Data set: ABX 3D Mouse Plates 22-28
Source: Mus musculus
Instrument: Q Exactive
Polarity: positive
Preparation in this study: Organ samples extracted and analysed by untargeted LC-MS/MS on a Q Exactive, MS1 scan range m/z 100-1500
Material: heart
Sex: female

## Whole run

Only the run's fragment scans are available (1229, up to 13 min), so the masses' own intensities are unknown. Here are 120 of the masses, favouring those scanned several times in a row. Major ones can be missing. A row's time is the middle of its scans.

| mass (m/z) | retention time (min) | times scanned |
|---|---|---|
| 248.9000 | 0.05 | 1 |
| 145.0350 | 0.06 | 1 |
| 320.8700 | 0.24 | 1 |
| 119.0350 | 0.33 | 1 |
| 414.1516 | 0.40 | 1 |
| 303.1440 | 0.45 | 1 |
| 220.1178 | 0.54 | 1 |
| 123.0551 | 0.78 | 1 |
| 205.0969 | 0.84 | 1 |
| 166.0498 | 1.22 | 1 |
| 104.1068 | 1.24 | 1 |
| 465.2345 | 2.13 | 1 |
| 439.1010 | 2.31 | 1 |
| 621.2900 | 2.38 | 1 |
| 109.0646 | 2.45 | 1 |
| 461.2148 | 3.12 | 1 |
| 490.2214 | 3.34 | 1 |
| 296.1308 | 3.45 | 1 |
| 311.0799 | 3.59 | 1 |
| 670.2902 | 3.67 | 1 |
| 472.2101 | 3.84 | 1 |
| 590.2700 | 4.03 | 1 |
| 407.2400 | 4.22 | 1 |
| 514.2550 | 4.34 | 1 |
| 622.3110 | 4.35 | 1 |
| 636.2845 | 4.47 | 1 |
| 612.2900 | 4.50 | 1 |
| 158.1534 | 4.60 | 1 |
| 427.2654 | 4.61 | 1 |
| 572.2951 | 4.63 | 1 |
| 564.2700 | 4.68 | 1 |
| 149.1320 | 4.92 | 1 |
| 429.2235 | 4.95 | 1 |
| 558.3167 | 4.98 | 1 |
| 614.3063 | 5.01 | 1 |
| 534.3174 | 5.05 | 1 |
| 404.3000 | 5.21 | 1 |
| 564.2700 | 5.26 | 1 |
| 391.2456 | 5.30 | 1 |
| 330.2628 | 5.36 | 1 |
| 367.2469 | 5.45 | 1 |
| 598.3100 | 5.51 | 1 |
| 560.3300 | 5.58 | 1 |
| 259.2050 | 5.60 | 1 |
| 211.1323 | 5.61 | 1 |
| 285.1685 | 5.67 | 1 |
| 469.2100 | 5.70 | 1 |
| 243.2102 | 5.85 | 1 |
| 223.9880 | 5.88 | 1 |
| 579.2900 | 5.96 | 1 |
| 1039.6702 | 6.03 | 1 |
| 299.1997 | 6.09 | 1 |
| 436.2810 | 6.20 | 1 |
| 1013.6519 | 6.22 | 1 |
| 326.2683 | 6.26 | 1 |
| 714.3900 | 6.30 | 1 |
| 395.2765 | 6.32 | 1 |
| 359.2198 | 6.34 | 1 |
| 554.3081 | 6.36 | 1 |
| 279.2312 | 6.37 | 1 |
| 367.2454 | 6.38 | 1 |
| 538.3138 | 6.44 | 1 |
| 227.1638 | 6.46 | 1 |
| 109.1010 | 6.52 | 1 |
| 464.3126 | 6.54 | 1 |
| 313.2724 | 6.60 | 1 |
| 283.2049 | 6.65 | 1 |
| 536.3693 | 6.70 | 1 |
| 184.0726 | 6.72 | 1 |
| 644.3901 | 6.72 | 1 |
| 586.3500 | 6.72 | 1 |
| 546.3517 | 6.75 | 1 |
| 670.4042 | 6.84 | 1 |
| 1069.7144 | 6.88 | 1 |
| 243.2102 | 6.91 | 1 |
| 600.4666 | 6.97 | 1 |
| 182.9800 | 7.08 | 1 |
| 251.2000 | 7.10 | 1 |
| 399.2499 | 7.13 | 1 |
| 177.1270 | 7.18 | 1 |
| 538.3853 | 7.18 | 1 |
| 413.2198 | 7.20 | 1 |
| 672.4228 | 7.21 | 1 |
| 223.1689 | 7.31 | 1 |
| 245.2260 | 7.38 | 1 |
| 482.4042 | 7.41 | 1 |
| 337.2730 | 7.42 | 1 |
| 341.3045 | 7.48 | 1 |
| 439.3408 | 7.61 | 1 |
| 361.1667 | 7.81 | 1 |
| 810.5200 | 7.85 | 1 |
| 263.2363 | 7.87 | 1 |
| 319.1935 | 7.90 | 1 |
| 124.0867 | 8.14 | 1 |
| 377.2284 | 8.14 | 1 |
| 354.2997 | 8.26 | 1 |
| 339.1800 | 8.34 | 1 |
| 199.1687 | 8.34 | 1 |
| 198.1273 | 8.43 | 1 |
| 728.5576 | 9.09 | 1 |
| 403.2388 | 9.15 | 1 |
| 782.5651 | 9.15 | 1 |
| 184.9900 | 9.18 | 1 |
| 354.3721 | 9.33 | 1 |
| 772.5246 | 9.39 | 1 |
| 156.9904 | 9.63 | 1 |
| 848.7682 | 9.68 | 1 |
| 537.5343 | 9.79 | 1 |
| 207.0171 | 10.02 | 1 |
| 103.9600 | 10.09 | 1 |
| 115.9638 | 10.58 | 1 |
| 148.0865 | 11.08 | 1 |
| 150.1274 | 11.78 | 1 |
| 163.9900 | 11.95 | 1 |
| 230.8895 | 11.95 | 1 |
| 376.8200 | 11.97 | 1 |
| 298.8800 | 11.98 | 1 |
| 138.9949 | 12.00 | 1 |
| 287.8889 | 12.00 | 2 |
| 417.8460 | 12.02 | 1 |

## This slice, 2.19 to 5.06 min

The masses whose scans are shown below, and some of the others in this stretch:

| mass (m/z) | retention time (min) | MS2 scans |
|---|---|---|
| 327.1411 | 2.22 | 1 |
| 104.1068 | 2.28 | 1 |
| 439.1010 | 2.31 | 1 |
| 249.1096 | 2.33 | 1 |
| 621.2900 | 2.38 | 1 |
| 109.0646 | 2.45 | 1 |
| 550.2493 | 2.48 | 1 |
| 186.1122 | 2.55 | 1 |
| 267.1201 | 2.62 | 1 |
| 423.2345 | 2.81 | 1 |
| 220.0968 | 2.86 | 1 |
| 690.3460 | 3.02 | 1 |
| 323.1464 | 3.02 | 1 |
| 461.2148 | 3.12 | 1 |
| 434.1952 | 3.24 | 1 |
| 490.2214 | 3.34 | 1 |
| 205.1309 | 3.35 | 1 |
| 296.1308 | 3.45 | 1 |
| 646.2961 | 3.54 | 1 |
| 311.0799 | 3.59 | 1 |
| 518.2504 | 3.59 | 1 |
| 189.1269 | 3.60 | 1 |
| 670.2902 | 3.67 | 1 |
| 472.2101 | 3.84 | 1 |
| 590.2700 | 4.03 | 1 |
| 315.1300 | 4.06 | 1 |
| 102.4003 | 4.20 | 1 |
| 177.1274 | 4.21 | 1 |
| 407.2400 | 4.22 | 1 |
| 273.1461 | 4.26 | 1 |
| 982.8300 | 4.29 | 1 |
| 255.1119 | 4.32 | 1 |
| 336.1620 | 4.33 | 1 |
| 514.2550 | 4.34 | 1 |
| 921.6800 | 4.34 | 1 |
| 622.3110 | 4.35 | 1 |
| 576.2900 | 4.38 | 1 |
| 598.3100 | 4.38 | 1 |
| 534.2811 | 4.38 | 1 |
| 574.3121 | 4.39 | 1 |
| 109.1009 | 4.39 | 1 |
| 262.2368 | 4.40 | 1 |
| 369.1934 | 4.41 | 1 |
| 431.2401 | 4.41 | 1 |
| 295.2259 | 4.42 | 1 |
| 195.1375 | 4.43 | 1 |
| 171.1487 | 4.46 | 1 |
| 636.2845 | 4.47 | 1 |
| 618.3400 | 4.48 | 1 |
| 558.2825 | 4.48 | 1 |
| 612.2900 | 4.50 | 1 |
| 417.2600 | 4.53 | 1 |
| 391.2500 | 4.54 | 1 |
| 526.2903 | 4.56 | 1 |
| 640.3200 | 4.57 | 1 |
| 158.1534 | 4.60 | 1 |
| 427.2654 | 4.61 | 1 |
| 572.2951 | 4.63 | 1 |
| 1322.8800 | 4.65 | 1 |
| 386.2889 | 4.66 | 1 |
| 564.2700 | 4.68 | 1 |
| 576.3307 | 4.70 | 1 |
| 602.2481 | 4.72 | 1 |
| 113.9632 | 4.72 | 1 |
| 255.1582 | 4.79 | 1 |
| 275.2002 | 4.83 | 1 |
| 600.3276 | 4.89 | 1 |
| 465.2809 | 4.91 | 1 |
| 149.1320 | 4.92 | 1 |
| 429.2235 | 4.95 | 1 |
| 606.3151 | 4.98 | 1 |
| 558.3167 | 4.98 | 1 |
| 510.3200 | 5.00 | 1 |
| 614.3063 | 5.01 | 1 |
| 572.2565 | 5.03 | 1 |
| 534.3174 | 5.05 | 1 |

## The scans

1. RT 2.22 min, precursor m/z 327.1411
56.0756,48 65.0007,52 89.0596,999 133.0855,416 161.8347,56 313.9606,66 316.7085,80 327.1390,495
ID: Small ions: 133.0855 C6H13O3+, 89.0596 C4H9O2+. Commonly read as 133.0855 (polyethylene glycol unit), 89.0596 (polyethylene glycol unit), though other structures fit. Formula candidates: C14H24NaO7+ 0.10. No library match.

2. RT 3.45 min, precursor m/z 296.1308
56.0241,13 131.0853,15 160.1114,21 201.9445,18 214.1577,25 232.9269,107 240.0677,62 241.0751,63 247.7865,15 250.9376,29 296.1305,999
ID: Losses from the precursor: C4H8 to 240.0677. Small ions: 160.1114 C11H14N+, 131.0853 C10H11+. No formula scored well. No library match.

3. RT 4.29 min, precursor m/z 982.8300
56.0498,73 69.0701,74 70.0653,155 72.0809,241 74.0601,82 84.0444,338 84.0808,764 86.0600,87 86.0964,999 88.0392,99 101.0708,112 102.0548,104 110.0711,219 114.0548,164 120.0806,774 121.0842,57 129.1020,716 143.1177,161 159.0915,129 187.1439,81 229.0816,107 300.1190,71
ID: Small ions: 159.0915 C10H11N2+, 143.1177 C7H15N2O+, 129.1020 C6H13N2O+, 120.0806 C8H10N+, 114.0548 C5H8NO2+, 110.0711 C5H8N3+, 102.0548 C4H8NO2+, 101.0708 C4H9N2O+, 88.0392 C3H6NO2+, 86.0964 C5H12N+, 86.0600 C4H8NO+, 84.0808 C5H10N+, 84.0444 C4H6NO+, 74.0601 C3H8NO+, 72.0809 C4H10N+, 70.0653 C4H8N+, 69.0701 C5H9+, 56.0498 C3H6N+. Commonly read as 120.0806 (phenylalanine immonium), 110.0711 (histidine immonium), 86.0964 (leucine or isoleucine immonium), though other structures fit. No formula scored well. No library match.

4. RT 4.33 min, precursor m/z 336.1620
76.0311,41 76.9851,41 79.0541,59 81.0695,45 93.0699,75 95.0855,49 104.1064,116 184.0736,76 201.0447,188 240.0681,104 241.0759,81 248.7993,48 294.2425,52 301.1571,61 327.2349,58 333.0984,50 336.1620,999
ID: Small ions: 104.1064 C5H14NO+, 95.0855 C7H11+, 93.0699 C7H9+, 81.0695 C6H9+, 79.0541 C6H7+. Commonly read as 104.1064 (choline), though other structures fit. Formula candidates: C18H26NO3S+ 0.27. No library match.

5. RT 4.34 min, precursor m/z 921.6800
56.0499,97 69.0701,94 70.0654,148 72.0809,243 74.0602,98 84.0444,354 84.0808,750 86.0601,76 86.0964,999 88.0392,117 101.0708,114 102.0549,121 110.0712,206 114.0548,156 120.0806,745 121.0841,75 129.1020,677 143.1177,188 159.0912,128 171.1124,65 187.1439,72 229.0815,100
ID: Small ions: 171.1124 C8H15N2O2+, 159.0912 C10H11N2+, 143.1177 C7H15N2O+, 129.1020 C6H13N2O+, 120.0806 C8H10N+, 114.0548 C5H8NO2+, 110.0712 C5H8N3+, 102.0549 C4H8NO2+, 101.0708 C4H9N2O+, 88.0392 C3H6NO2+, 86.0964 C5H12N+, 86.0601 C4H8NO+, 84.0808 C5H10N+, 84.0444 C4H6NO+, 74.0602 C3H8NO+, 72.0809 C4H10N+, 70.0654 C4H8N+, 69.0701 C5H9+, 56.0499 C3H6N+. Commonly read as 120.0806 (phenylalanine immonium), 110.0712 (histidine immonium), 86.0964 (leucine or isoleucine immonium), though other structures fit. No formula scored well. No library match.

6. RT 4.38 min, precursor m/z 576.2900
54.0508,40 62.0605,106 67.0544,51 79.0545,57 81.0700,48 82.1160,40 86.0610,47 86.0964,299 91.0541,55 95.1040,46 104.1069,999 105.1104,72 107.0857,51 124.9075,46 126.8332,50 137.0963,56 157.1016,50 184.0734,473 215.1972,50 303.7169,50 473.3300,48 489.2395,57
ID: Small ions: 157.1016 C12H13+, 137.0963 C9H13O+, 107.0857 C8H11+, 104.1069 C5H14NO+, 91.0541 C7H7+, 86.0964 C5H12N+, 79.0545 C6H7+, 67.0544 C5H7+, 62.0605 C2H8NO+. Commonly read as 104.1069 (choline), though other structures fit. Formula candidates: C29H42N3O9+ 0.30; C27H47NO10P+ 0.10. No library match.

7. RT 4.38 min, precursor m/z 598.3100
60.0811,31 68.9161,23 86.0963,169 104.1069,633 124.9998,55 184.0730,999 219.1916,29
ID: Tentative composition C28H50NNaO9P+. Class: Glycerophospholipids. Another ion of the same compound would help confirm this.
Peak assignments:
86.0963 = C5H12N+
104.1069 = C5H14NO+

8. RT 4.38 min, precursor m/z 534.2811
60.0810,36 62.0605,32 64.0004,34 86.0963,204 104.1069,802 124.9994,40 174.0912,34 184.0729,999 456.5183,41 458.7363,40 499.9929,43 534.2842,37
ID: Formula candidates: C25H45NO9P+ 0.74; C30H41NNaO6+ 0.11. The first would be C25H44NO9P as [M+H]+. If C25H45NO9P+: peaks explained: 184.0729 C5H15NO4P+, 124.9994 C2H6O4P+, 104.1069 C5H14NO+, 86.0963 C5H12N+. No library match.

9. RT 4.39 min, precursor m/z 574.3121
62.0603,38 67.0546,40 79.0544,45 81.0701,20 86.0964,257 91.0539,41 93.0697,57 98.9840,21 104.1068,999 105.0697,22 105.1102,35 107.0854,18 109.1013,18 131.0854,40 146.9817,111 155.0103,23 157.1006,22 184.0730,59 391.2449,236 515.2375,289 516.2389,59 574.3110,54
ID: Tentatively the lipid LPC 18:2;O2 (C26H50NO9P, [M+Na]+).
Peak assignments:
79.0544 = C6H7+
86.0964 = C5H12N+
91.0539 = C7H7+
93.0697 = C7H9+
104.1068 = C5H14NO+
146.9817 = C2H5NaO4P+
391.2449 = C21H36NaO5+ loss of C5H14NO4P
515.2375 = C23H41NaO9P+ loss of C3H9N
574.3110 = C26H50NNaO9P+ precursor

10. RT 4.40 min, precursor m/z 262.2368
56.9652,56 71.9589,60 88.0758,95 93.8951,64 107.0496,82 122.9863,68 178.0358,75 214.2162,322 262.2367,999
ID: Tentative composition C14H32NO3+.
Peak assignments:
88.0758 = C4H10NO+ loss of C10H22O2
214.2162 = C13H28NO+ loss of CH4O2
262.2367 = C14H32NO3+ precursor

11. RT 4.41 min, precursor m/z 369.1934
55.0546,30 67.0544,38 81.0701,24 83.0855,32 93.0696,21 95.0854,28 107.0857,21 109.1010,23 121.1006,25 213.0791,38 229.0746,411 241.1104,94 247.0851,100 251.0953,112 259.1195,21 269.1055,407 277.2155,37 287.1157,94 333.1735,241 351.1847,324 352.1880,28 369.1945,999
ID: Losses from the precursor: 2 H2O to 333.1735. Small ions: 121.1006 C9H13+, 109.1010 C8H13+, 107.0857 C8H11+, 95.0854 C7H11+, 93.0696 C7H9+, 83.0855 C6H11+, 81.0701 C6H9+, 67.0544 C5H7+, 55.0546 C4H7+. Formula candidates: C16H35O5P2+ 0.12. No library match.

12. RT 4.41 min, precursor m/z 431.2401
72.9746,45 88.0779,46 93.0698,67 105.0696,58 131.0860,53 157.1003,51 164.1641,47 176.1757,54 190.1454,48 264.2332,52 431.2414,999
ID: Tentative composition C23H36NaO6+. This scan alone may not settle the call.

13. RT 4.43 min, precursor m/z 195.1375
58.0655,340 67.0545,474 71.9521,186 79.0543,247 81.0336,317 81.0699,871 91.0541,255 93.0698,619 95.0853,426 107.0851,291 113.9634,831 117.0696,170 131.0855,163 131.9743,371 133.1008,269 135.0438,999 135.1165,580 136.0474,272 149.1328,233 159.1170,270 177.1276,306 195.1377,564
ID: Composition C12H19O2+; not identified further.
Peak assignments:
67.0545 = C5H7+ loss of C7H12O2
79.0543 = C6H7+ loss of C6H12O2
81.0336 = C5H5O+ loss of C7H14O
81.0699 = C6H9+ loss of C6H10O2
91.0541 = C7H7+ loss of C5H12O2
93.0698 = C7H9+ loss of C5H10O2
95.0853 = C7H11+ loss of C5H8O2
107.0851 = C8H11+ loss of C4H8O2
117.0696 = C9H9+
131.0855 = C10H11+
133.1008 = C10H13+ loss of C2H6O2
135.1165 = C10H15+ loss of C2H4O2
149.1328 = C11H17+ loss of CH2O2
159.1170 = C12H15+ loss of 2 H2O
177.1276 = C12H17O+ loss of H2O
195.1377 = C12H19O2+ precursor

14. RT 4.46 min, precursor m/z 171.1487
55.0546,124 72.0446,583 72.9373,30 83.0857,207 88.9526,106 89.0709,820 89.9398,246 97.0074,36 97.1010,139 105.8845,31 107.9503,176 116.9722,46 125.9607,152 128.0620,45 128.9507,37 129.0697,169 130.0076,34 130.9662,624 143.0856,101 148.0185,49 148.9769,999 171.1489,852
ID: Tentative composition C9H19N2O+.

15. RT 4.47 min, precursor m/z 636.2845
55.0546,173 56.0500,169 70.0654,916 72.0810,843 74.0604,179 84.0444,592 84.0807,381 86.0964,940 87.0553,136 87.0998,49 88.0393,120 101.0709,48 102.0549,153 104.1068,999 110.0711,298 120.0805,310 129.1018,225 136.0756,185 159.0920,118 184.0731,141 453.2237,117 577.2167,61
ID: Small ions: 159.0920 C10H11N2+, 136.0756 C8H10NO+, 129.1018 C6H13N2O+, 120.0805 C8H10N+, 110.0711 C5H8N3+, 104.1068 C5H14NO+, 102.0549 C4H8NO2+, 88.0393 C3H6NO2+, 87.0553 C3H7N2O+, 86.0964 C5H12N+, 84.0807 C5H10N+, 84.0444 C4H6NO+, 74.0604 C3H8NO+, 72.0810 C4H10N+, 70.0654 C4H8N+, 56.0500 C3H6N+, 55.0546 C4H7+. Commonly read as 136.0756 (tyrosine immonium), 120.0805 (phenylalanine immonium), 110.0711 (histidine immonium), though other structures fit. No formula scored well. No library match.

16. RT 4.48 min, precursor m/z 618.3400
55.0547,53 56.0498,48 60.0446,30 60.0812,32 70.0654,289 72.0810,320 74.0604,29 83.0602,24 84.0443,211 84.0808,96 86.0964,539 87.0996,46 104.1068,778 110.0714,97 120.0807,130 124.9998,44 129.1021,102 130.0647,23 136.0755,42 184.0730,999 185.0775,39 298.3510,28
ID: Small ions: 129.1021 C6H13N2O+, 120.0807 C8H10N+, 110.0714 C5H8N3+, 104.1068 C5H14NO+, 86.0964 C5H12N+, 84.0808 C5H10N+, 84.0443 C4H6NO+, 72.0810 C4H10N+, 70.0654 C4H8N+, 55.0547 C4H7+. Commonly read as 104.1068 (choline), 84.0443 (glutamate or glutamine fragment), 70.0654 (proline immonium), though other structures fit. No formula scored well. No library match.

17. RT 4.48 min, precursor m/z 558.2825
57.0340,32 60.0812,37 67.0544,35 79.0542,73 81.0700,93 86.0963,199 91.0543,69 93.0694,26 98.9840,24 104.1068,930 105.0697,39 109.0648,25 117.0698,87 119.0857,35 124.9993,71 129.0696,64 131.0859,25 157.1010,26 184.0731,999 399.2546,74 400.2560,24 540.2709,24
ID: Formula candidates: C34H40NO6+ 0.59. If C34H40NO6+: fragment formulas: 129.0696 C10H9+, 117.0698 C9H9+, 104.1068 C5H14NO+, 91.0543 C7H7+, 86.0963 C5H12N+, 81.0700 C6H9+, 79.0542 C6H7+. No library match.

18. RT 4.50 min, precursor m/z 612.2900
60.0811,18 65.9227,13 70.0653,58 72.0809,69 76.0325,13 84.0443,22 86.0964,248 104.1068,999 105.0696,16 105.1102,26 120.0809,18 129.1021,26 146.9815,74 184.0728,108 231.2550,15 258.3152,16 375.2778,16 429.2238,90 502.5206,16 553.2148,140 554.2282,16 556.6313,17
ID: Tentative composition C28H48NNaO10P+.
Peak assignments:
70.0653 = C4H8N+
72.0809 = C4H10N+
86.0964 = C5H12N+
104.1068 = C5H14NO+
146.9815 = C2H5NaO4P+
553.2148 = C25H39NaO10P+ loss of C3H9N

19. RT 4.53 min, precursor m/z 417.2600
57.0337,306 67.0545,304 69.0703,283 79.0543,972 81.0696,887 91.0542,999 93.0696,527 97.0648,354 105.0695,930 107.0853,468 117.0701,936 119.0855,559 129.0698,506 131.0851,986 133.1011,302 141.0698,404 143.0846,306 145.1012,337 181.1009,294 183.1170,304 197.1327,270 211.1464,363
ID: Tentative composition C23H38NaO5+.
Peak assignments:
57.0337 = C3H5O+
67.0545 = C5H7+
69.0703 = C5H9+
79.0543 = C6H7+
81.0696 = C6H9+
91.0542 = C7H7+
93.0696 = C7H9+
97.0648 = C6H9O+
105.0695 = C8H9+
107.0853 = C8H11+
117.0701 = C9H9+
119.0855 = C9H11+
129.0698 = C10H9+
131.0851 = C10H11+
133.1011 = C10H13+
141.0698 = C11H9+
143.0846 = C11H11+
145.1012 = C11H13+
181.1009 = C14H13+
183.1170 = C14H15+
197.1327 = C15H17+

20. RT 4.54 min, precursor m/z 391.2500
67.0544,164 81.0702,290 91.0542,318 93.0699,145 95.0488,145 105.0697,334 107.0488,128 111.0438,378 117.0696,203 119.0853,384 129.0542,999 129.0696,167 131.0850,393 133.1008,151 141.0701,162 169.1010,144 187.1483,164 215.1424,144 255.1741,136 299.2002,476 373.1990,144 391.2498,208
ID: Small ions: 169.1010 C13H13+, 141.0701 C11H9+, 133.1008 C10H13+, 131.0850 C10H11+, 129.0696 C10H9+, 129.0542 C6H9O3+, 119.0853 C9H11+, 117.0696 C9H9+, 111.0438 C6H7O2+, 107.0488 C7H7O+, 105.0697 C8H9+, 95.0488 C6H7O+, 93.0699 C7H9+, 91.0542 C7H7+, 81.0702 C6H9+, 67.0544 C5H7+. Commonly read as 91.0542 (benzyl or tropylium), though other structures fit. No formula scored well. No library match.

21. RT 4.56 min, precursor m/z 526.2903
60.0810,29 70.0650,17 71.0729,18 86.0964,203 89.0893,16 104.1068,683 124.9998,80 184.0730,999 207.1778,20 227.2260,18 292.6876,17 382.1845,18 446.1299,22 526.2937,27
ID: Small ions: 104.1068 C5H14NO+, 86.0964 C5H12N+. Commonly read as 104.1068 (choline), though other structures fit. Formula candidates: C27H45NO7P+ 0.22. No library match.

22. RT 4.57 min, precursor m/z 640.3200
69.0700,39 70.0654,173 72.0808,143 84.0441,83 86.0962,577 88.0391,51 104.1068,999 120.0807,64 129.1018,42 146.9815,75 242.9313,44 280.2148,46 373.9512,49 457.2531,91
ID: Probably PC 22:4;O2, C30H52NO10P, as [M+Na]+.
Peak assignments:
70.0654 = C4H8N+
72.0808 = C4H10N+
84.0441 = C4H6NO+
86.0962 = C5H12N+
88.0391 = C3H6NO2+
104.1068 = C5H14NO+
120.0807 = C8H10N+
146.9815 = C2H5NaO4P+

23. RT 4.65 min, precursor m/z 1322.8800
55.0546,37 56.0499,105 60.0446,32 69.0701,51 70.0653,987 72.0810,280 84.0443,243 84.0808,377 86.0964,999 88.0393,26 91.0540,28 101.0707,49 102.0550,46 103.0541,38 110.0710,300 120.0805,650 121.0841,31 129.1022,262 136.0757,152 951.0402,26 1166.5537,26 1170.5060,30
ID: Small ions: 136.0757 C8H10NO+, 129.1022 C6H13N2O+, 120.0805 C8H10N+, 110.0710 C5H8N3+, 86.0964 C5H12N+, 84.0808 C5H10N+, 84.0443 C4H6NO+, 72.0810 C4H10N+, 70.0653 C4H8N+, 69.0701 C5H9+, 56.0499 C3H6N+. Commonly read as 136.0757 (tyrosine immonium), 120.0805 (phenylalanine immonium), 110.0710 (histidine immonium), though other structures fit. No formula scored well. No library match.

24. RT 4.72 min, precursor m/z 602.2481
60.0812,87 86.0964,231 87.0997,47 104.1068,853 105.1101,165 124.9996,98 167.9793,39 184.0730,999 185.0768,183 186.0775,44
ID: Small ions: 104.1068 C5H14NO+, 86.0964 C5H12N+, 60.0812 C3H10N+. Commonly read as 104.1068 (choline), though other structures fit. No formula scored well. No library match.

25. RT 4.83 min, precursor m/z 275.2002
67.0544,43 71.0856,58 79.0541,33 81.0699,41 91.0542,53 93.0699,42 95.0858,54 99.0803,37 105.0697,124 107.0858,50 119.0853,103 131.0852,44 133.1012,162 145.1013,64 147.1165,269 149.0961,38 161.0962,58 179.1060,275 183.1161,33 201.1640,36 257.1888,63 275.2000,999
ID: Composition C18H27O2+; not identified further. Class: Fatty Acyls.
Peak assignments:
67.0544 = C5H7+
71.0856 = C5H11+
79.0541 = C6H7+ loss of C12H20O2
81.0699 = C6H9+ loss of C12H18O2
91.0542 = C7H7+ loss of C11H20O2
93.0699 = C7H9+ loss of C11H18O2
95.0858 = C7H11+ loss of C11H16O2
99.0803 = C6H11O+ loss of C12H16O
105.0697 = C8H9+ loss of C10H18O2
107.0858 = C8H11+ loss of C10H16O2
119.0853 = C9H11+ loss of C9H16O2
131.0852 = C10H11+ loss of C8H16O2
133.1012 = C10H13+ loss of C8H14O2
145.1013 = C11H13+ loss of C7H14O2
147.1165 = C11H15+ loss of C7H12O2
149.0961 = C10H13O+ loss of C8H14O
161.0962 = C11H13O+ loss of C7H14O
179.1060 = C11H15O2+ loss of C7H12
201.1640 = C15H21+ loss of C3H6O2
257.1888 = C18H25O+ loss of H2O
275.2000 = C18H27O2+ precursor

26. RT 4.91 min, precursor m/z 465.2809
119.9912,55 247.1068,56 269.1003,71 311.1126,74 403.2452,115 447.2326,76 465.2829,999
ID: Tentative composition C24H42NaO7+. This scan alone may not settle the call.

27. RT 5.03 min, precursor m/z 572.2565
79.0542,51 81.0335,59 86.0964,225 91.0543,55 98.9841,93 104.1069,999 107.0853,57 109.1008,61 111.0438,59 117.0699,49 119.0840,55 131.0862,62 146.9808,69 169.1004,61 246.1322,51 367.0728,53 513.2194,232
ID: Small ions: 169.1004 C13H13+, 111.0438 C6H7O2+, 109.1008 C8H13+, 107.0853 C8H11+, 104.1069 C5H14NO+, 91.0543 C7H7+, 86.0964 C5H12N+, 81.0335 C5H5O+, 79.0542 C6H7+. Commonly read as 104.1069 (choline), 86.0964 (leucine or isoleucine immonium), though other structures fit. No formula scored well. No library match.

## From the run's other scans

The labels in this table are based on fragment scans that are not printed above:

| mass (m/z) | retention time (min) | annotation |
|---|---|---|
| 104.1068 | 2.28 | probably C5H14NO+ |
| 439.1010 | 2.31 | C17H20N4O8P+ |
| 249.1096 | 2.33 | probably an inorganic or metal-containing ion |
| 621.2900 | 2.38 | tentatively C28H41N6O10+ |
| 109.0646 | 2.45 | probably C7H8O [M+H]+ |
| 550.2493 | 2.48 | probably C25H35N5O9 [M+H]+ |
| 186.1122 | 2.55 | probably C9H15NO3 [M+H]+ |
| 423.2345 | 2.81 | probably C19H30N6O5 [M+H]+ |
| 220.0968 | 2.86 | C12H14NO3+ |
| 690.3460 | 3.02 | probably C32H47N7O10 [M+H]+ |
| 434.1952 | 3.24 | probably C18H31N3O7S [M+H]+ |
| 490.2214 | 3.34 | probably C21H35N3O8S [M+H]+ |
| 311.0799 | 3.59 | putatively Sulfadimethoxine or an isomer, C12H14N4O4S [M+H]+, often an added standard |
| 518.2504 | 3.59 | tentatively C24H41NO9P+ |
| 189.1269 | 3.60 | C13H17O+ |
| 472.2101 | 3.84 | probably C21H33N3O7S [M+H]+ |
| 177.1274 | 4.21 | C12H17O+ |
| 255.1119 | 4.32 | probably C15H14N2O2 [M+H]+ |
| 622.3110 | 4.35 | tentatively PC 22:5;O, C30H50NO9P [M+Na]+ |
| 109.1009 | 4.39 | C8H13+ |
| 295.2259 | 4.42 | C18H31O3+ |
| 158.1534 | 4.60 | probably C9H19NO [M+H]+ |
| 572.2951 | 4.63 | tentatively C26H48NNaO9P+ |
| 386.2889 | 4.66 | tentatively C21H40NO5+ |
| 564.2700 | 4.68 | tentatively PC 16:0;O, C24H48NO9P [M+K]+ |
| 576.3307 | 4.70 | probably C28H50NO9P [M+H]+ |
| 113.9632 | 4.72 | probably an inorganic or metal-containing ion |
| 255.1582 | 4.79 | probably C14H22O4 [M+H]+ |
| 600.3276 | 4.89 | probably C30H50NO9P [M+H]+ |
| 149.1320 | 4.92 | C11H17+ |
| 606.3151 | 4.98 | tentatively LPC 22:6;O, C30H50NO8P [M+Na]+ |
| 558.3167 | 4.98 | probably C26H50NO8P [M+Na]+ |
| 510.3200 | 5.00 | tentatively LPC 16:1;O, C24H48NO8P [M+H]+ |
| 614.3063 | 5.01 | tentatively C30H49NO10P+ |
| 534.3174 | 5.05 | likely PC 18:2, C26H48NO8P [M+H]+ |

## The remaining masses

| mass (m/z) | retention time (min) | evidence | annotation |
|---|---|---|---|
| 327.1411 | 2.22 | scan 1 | unassigned |
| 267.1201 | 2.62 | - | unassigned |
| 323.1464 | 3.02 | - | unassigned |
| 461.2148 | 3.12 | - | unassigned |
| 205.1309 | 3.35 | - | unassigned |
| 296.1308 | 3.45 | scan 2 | unassigned |
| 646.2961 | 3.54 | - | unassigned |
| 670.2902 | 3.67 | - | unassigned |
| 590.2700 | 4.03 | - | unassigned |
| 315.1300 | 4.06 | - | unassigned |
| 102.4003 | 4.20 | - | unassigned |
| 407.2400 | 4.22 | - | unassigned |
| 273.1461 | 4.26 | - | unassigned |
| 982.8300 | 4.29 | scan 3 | unassigned |
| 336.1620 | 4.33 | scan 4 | unassigned |
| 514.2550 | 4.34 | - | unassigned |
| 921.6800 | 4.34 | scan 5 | unassigned |
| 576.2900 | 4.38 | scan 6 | unassigned |
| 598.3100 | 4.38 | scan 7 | tentatively C28H50NNaO9P+ |
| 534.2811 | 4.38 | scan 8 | unassigned |
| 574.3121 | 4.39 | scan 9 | tentatively LPC 18:2;O2, C26H50NO9P [M+Na]+ |
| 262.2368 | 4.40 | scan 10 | tentatively C14H32NO3+ |
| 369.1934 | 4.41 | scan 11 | unassigned |
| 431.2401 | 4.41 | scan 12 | tentatively C23H36NaO6+ |
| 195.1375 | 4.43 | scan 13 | C12H19O2+ |
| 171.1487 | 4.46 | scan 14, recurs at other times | tentatively C9H19N2O+ (perhaps background, or a peak's tail) |
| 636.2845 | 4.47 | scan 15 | unassigned |
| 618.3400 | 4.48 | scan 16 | unassigned |
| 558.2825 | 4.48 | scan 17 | unassigned |
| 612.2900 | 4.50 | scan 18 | tentatively C28H48NNaO10P+ |
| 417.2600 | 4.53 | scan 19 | tentatively C23H38NaO5+ |
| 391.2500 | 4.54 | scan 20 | unassigned |
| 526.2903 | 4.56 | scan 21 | unassigned |
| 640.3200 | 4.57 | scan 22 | likely PC 22:4;O2, C30H52NO10P [M+Na]+ |
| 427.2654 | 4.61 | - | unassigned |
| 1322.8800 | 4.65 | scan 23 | unassigned |
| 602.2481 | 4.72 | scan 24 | unassigned |
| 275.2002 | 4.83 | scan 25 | C18H27O2+ |
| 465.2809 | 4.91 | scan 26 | tentatively C24H42NaO7+ |
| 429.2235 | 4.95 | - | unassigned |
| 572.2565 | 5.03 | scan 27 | unassigned |